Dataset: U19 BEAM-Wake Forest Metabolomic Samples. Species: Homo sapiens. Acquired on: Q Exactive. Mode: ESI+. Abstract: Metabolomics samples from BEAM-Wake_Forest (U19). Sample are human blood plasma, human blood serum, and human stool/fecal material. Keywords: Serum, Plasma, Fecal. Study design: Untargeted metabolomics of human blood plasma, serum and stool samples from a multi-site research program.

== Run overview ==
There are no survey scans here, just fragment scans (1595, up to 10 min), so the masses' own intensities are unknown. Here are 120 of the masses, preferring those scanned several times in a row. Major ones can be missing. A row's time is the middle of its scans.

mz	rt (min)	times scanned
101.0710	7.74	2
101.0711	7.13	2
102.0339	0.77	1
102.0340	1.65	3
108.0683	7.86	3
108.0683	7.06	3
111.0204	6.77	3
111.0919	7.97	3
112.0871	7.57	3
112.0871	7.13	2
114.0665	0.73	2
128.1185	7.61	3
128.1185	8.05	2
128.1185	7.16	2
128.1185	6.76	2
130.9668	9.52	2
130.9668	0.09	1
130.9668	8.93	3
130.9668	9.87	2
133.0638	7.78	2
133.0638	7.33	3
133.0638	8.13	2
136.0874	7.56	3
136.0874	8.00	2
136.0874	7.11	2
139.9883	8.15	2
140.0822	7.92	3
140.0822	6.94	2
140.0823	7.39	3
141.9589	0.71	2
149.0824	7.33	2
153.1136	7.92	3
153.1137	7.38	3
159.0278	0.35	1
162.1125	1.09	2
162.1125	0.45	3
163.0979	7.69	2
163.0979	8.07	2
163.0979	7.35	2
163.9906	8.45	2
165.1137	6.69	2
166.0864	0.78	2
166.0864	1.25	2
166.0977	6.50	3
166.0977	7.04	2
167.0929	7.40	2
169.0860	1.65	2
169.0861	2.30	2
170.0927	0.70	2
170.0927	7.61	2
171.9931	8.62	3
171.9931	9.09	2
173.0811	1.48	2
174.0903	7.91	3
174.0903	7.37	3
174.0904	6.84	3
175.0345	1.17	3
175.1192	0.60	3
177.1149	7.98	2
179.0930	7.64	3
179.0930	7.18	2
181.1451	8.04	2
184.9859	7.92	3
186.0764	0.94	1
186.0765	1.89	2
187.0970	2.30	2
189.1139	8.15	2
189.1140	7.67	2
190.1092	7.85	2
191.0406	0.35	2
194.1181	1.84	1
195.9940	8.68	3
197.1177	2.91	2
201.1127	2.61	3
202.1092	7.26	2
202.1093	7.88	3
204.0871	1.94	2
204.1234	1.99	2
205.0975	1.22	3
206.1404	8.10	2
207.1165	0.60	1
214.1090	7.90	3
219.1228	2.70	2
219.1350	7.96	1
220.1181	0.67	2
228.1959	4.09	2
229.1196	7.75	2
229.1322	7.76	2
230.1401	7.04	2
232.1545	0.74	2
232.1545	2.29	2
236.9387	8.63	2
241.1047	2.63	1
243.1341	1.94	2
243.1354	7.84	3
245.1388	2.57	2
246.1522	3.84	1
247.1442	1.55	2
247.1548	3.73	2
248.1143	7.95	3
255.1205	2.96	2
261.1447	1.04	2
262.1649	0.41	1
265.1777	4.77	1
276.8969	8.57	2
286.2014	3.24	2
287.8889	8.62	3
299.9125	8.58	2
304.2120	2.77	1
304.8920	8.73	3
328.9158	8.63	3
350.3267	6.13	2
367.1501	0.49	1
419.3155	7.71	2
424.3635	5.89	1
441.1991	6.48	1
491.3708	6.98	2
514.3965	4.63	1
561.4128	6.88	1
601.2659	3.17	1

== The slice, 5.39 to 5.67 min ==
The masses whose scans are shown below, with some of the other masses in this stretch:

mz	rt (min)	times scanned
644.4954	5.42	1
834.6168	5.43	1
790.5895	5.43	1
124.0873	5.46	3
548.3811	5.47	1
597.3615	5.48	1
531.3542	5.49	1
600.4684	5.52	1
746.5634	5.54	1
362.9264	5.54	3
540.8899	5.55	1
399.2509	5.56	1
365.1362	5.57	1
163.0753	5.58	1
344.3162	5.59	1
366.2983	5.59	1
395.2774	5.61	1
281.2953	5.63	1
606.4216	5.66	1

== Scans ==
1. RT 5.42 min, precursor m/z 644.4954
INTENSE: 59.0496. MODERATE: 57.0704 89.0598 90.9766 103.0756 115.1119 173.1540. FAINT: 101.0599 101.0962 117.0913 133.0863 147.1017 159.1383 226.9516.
Ion C32H70NO11+, likely [M+NH4]+ of C32H66O11; structure open. Confidence 0.89. Class: Organooxygen compounds.
Peak assignments: m/z 57.0704 C4H9+ | m/z 59.0496 C3H7O+ | m/z 89.0598 C4H9O2+ | m/z 101.0599 C5H9O2+ | m/z 101.0962 C6H13O+ | m/z 103.0756 C5H11O2+ | m/z 115.1119 C7H15O+ | m/z 117.0913 C6H13O2+ | m/z 133.0863 C6H13O3+ | m/z 147.1017 C7H15O3+ | m/z 159.1383 C9H19O2+ | m/z 173.1540 C10H21O2+

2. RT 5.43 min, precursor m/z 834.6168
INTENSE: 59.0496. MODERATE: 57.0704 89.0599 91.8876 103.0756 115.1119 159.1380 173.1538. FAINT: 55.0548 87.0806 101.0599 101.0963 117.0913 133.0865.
Best ion formula, uncertain: C41H88NO15+. Confidence 0.64.
Peak assignments: m/z 55.0548 C4H7+ | m/z 57.0704 C4H9+ | m/z 59.0496 C3H7O+ | m/z 87.0806 C5H11O+ | m/z 89.0599 C4H9O2+ | m/z 101.0599 C5H9O2+ | m/z 101.0963 C6H13O+ | m/z 103.0756 C5H11O2+ | m/z 115.1119 C7H15O+ | m/z 117.0913 C6H13O2+ | m/z 133.0865 C6H13O3+ | m/z 159.1380 C9H19O2+ | m/z 173.1538 C10H21O2+

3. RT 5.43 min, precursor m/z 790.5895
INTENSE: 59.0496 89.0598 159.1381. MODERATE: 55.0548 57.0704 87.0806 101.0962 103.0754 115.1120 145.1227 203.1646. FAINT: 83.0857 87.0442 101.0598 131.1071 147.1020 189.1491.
Ion C39H84NO14+, likely [M+NH4]+ of C39H80O14; structure open. Confidence 0.78. Class: Organooxygen compounds.
Peak assignments: m/z 55.0548 C4H7+ | m/z 57.0704 C4H9+ | m/z 59.0496 C3H7O+ | m/z 83.0857 C6H11+ | m/z 87.0442 C4H7O2+ | m/z 87.0806 C5H11O+ | m/z 89.0598 C4H9O2+ | m/z 101.0598 C5H9O2+ | m/z 101.0962 C6H13O+ | m/z 103.0754 C5H11O2+ | m/z 115.1120 C7H15O+ | m/z 131.1071 C7H15O2+ | m/z 145.1227 C8H17O2+ | m/z 147.1020 C7H15O3+ | m/z 159.1381 C9H19O2+ | m/z 189.1491 C10H21O3+ | m/z 203.1646 C11H23O3+

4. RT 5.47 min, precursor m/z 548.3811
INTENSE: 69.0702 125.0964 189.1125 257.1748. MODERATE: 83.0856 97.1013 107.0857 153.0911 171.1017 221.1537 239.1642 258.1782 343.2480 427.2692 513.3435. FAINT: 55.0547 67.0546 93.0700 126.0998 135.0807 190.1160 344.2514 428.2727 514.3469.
Ion C28H54NO9+, likely [M+NH4]+ of C28H50O9; structure open. Confidence 0.76.
Peak assignments: m/z 55.0547 C4H7+ | m/z 67.0546 C5H7+ | m/z 69.0702 C5H9+ | m/z 83.0856 C6H11+ | m/z 93.0700 C7H9+ | m/z 97.1013 C7H13+ | m/z 107.0857 C8H11+ | m/z 125.0964 C8H13O+ | m/z 135.0807 C9H11O+ | m/z 153.0911 C9H13O2+ | m/z 171.1017 C9H15O3+ | m/z 189.1125 C9H17O4+ | m/z 221.1537 C14H21O2+ | m/z 239.1642 C14H23O3+ | m/z 257.1748 C14H25O4+ | m/z 343.2480 C19H35O5+ | m/z 513.3435 C28H49O8+ (H2O + NH3 lost)

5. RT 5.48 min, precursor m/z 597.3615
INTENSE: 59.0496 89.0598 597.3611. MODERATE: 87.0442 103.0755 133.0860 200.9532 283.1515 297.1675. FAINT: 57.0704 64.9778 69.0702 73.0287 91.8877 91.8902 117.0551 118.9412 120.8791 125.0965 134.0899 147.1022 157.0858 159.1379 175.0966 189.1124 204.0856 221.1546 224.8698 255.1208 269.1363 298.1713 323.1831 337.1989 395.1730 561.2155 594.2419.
Low-mass fragments fit 159.1379 C9H19O2+, 157.0858 C8H13O3+, 147.1022 C7H15O3+, 133.0860 C6H13O3+, 125.0965 C8H13O+, 117.0551 C5H9O3+, 103.0755 C5H11O2+, 89.0598 C4H9O2+, 87.0442 C4H7O2+, 73.0287 C3H5O2+, 69.0702 C5H9+, 59.0496 C3H7O+, 57.0704 C4H9+.

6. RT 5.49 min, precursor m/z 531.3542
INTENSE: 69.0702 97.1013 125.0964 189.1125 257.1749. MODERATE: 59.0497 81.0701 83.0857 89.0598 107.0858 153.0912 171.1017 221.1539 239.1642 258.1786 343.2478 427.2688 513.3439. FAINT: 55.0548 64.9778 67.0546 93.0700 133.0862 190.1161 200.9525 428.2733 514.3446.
Appears at about the same time as scan 4, and together they fit one molecule, C28H50O9, as [M+NH4]+ there and [M+H]+ here. So this ion is probably C28H51O9+.
Ranked candidates for C28H50O9 [M+H]+: CC(C)(CO)COC(=O)CCCCCCCC(=O)OCC(C)(C)COC(=O)CCCCCCCC(=O)O (in silico) 0.10 | none of these 0.90
Peak assignments: m/z 55.0548 C4H7+ | m/z 59.0497 C3H7O+ | m/z 67.0546 C5H7+ | m/z 69.0702 C5H9+ | m/z 81.0701 C6H9+ | m/z 83.0857 C6H11+ | m/z 89.0598 C4H9O2+ | m/z 93.0700 C7H9+ | m/z 97.1013 C7H13+ | m/z 107.0858 C8H11+ | m/z 125.0964 C8H13O+ | m/z 133.0862 C6H13O3+ | m/z 153.0912 C9H13O2+ | m/z 171.1017 C9H15O3+ | m/z 189.1125 C9H17O4+ | m/z 221.1539 C14H21O2+ | m/z 239.1642 C14H23O3+ | m/z 257.1749 C14H25O4+ | m/z 343.2478 C19H35O5+ | m/z 427.2688 C23H39O7+ | m/z 513.3439 C28H49O8+ (H2O lost)

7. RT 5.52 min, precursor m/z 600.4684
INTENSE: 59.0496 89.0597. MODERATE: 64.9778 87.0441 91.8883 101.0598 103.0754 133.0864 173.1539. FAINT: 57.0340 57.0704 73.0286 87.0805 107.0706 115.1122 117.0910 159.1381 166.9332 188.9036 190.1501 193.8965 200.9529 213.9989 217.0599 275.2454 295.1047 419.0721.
[M+NH4]+ of C30H62O10; probably Polidocanol, CCCCCCCCCCCCOCCOCCOCCOCCOCCOCCOCCOCCOCCO or a near isomer. Confidence 0.79. Class: Organooxygen compounds. A better scan would help confirm this.
Peak assignments: m/z 57.0340 C3H5O+ | m/z 57.0704 C4H9+ | m/z 59.0496 C3H7O+ | m/z 73.0286 C3H5O2+ | m/z 87.0441 C4H7O2+ | m/z 87.0805 C5H11O+ | m/z 89.0597 C4H9O2+ | m/z 101.0598 C5H9O2+ | m/z 103.0754 C5H11O2+ | m/z 107.0706 C4H11O3+ | m/z 115.1122 C7H15O+ | m/z 117.0910 C6H13O2+ | m/z 133.0864 C6H13O3+ | m/z 159.1381 C9H19O2+ | m/z 173.1539 C10H21O2+

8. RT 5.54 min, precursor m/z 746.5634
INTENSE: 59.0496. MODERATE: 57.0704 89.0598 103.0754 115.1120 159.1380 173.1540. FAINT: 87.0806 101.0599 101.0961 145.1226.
Ion C37H80NO13+, likely [M+NH4]+ of C37H76O13; structure open. Confidence 0.75. Class: Organooxygen compounds.
Peak assignments: m/z 57.0704 C4H9+ | m/z 59.0496 C3H7O+ | m/z 87.0806 C5H11O+ | m/z 89.0598 C4H9O2+ | m/z 101.0599 C5H9O2+ | m/z 101.0961 C6H13O+ | m/z 103.0754 C5H11O2+ | m/z 115.1120 C7H15O+ | m/z 145.1226 C8H17O2+ | m/z 159.1380 C9H19O2+ | m/z 173.1540 C10H21O2+

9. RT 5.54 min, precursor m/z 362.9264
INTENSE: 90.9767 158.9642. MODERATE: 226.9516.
Reads as salt cluster ion. Confidence 0.94.

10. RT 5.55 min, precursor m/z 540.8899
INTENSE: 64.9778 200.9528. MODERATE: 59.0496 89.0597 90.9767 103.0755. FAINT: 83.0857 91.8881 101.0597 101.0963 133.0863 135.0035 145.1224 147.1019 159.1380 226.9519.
Reads as inorganic or metal-containing ion. Confidence 0.80.

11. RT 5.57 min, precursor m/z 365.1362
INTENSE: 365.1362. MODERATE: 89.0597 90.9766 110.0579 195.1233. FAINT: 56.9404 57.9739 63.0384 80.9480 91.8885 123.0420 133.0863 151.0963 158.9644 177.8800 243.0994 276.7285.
Ion formula C20H22NaO5+; adduct and structure open. A better scan would help confirm this.

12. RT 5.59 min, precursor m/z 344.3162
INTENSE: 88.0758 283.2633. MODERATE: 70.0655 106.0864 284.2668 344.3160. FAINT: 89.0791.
[M+H]+ of C20H41NO3; a weak lead is N,N-bis(2-hydroxyethyl)hexadecanamide, CCCCCCCCCCCCCCCC(=O)N(CCO)CCO or something close to it. Confidence 0.66. Class: Fatty Acyls.
Peak assignments: m/z 70.0655 C4H8N+ | m/z 88.0758 C4H10NO+ | m/z 106.0864 C4H12NO2+ | m/z 283.2633 C18H35O2+ (C2H7NO lost) | m/z 344.3160 precursor

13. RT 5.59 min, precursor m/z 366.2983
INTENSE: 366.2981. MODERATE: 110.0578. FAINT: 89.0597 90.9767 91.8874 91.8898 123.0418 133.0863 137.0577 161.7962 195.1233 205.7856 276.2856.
Appears at about the same time as scan 12, and together they fit one molecule, C20H41NO3, as [M+H]+ there and [M+Na]+ here. [M+Na]+ of C20H41NO3; a weak lead is N,N-bis(2-hydroxyethyl)hexadecanamide, CCCCCCCCCCCCCCCC(=O)N(CCO)CCO or something close to it. Confidence 0.52. Class: Fatty Acyls. This ion alone may not settle the call.
Peak assignments: m/z 110.0578 C4H9NNaO+ | m/z 123.0418 C5H8NaO2+ | m/z 137.0577 C6H10NaO2+ | m/z 366.2981 precursor

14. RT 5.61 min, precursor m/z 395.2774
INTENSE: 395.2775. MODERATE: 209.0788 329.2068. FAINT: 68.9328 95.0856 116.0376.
Ion formula C21H40NaO5+; adduct and structure open. This ion alone may not settle the call.

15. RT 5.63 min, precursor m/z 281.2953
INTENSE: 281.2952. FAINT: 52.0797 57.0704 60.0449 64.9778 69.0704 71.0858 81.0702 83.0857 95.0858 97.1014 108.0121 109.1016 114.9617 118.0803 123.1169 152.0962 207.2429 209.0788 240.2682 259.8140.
Best ion formula, uncertain: C18H37N2+. Confidence 0.55.
Peak assignments: m/z 57.0704 C4H9+ | m/z 69.0704 C5H9+ | m/z 71.0858 C5H11+ | m/z 81.0702 C6H9+ | m/z 83.0857 C6H11+ | m/z 95.0858 C7H11+ | m/z 97.1014 C7H13+ | m/z 109.1016 C8H13+ | m/z 123.1169 C9H15+ | m/z 240.2682 C16H34N+ (C2H3N lost) | m/z 281.2952 precursor

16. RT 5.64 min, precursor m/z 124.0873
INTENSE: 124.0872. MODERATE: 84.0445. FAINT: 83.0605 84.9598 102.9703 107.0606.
Best ion formula, uncertain: C6H10N3+.

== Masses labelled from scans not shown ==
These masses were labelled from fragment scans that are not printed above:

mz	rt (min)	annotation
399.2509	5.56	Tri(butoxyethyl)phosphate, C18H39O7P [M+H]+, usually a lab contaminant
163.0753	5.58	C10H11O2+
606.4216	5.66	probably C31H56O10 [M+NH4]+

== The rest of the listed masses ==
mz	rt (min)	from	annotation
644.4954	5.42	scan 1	probably C32H66O11 [M+NH4]+
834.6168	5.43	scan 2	tentatively C41H88NO15+
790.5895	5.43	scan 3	probably C39H80O14 [M+NH4]+
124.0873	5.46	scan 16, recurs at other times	tentatively C6H10N3+ (perhaps background, or a peak's tail)
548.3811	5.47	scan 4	probably C28H50O9 [M+NH4]+
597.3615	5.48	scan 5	no label
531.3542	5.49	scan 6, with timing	probably [M+H]+ of the molecule that gives 548.3811 (C28H50O9)
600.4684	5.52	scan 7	likely Polidocanol or an isomer, C30H62O10 [M+NH4]+, usually a lab contaminant
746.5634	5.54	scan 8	probably C37H76O13 [M+NH4]+
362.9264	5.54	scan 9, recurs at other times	probably a salt cluster ion (perhaps background, or a peak's tail)
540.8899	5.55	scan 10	probably an inorganic or metal-containing ion
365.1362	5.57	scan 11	probably C20H22NaO5+
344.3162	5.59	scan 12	tentatively N,N-bis(2-hydroxyethyl)hexadecanamide or an isomer, C20H41NO3 [M+H]+, usually a lab contaminant
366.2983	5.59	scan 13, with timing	probably [M+Na]+ of the molecule that gives 344.3162 (tentatively N,N-bis(2-hydroxyethyl)hexadecanamide or an isomer), usually a lab contaminant
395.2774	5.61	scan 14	probably C21H40NaO5+
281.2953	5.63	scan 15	tentatively C18H37N2+

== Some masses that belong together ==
- At 5.47 min, 2 masses probably come from one molecule, C28H50O9: 548.3811 [M+NH4]+ and 531.3542 [M+H]+.
- At 5.59 min, 2 masses probably come from one molecule, tentatively N,N-bis(2-hydroxyethyl)hexadecanamide or an isomer (C20H41NO3), usually a lab contaminant: 344.3162 [M+H]+ and 366.2983 [M+Na]+.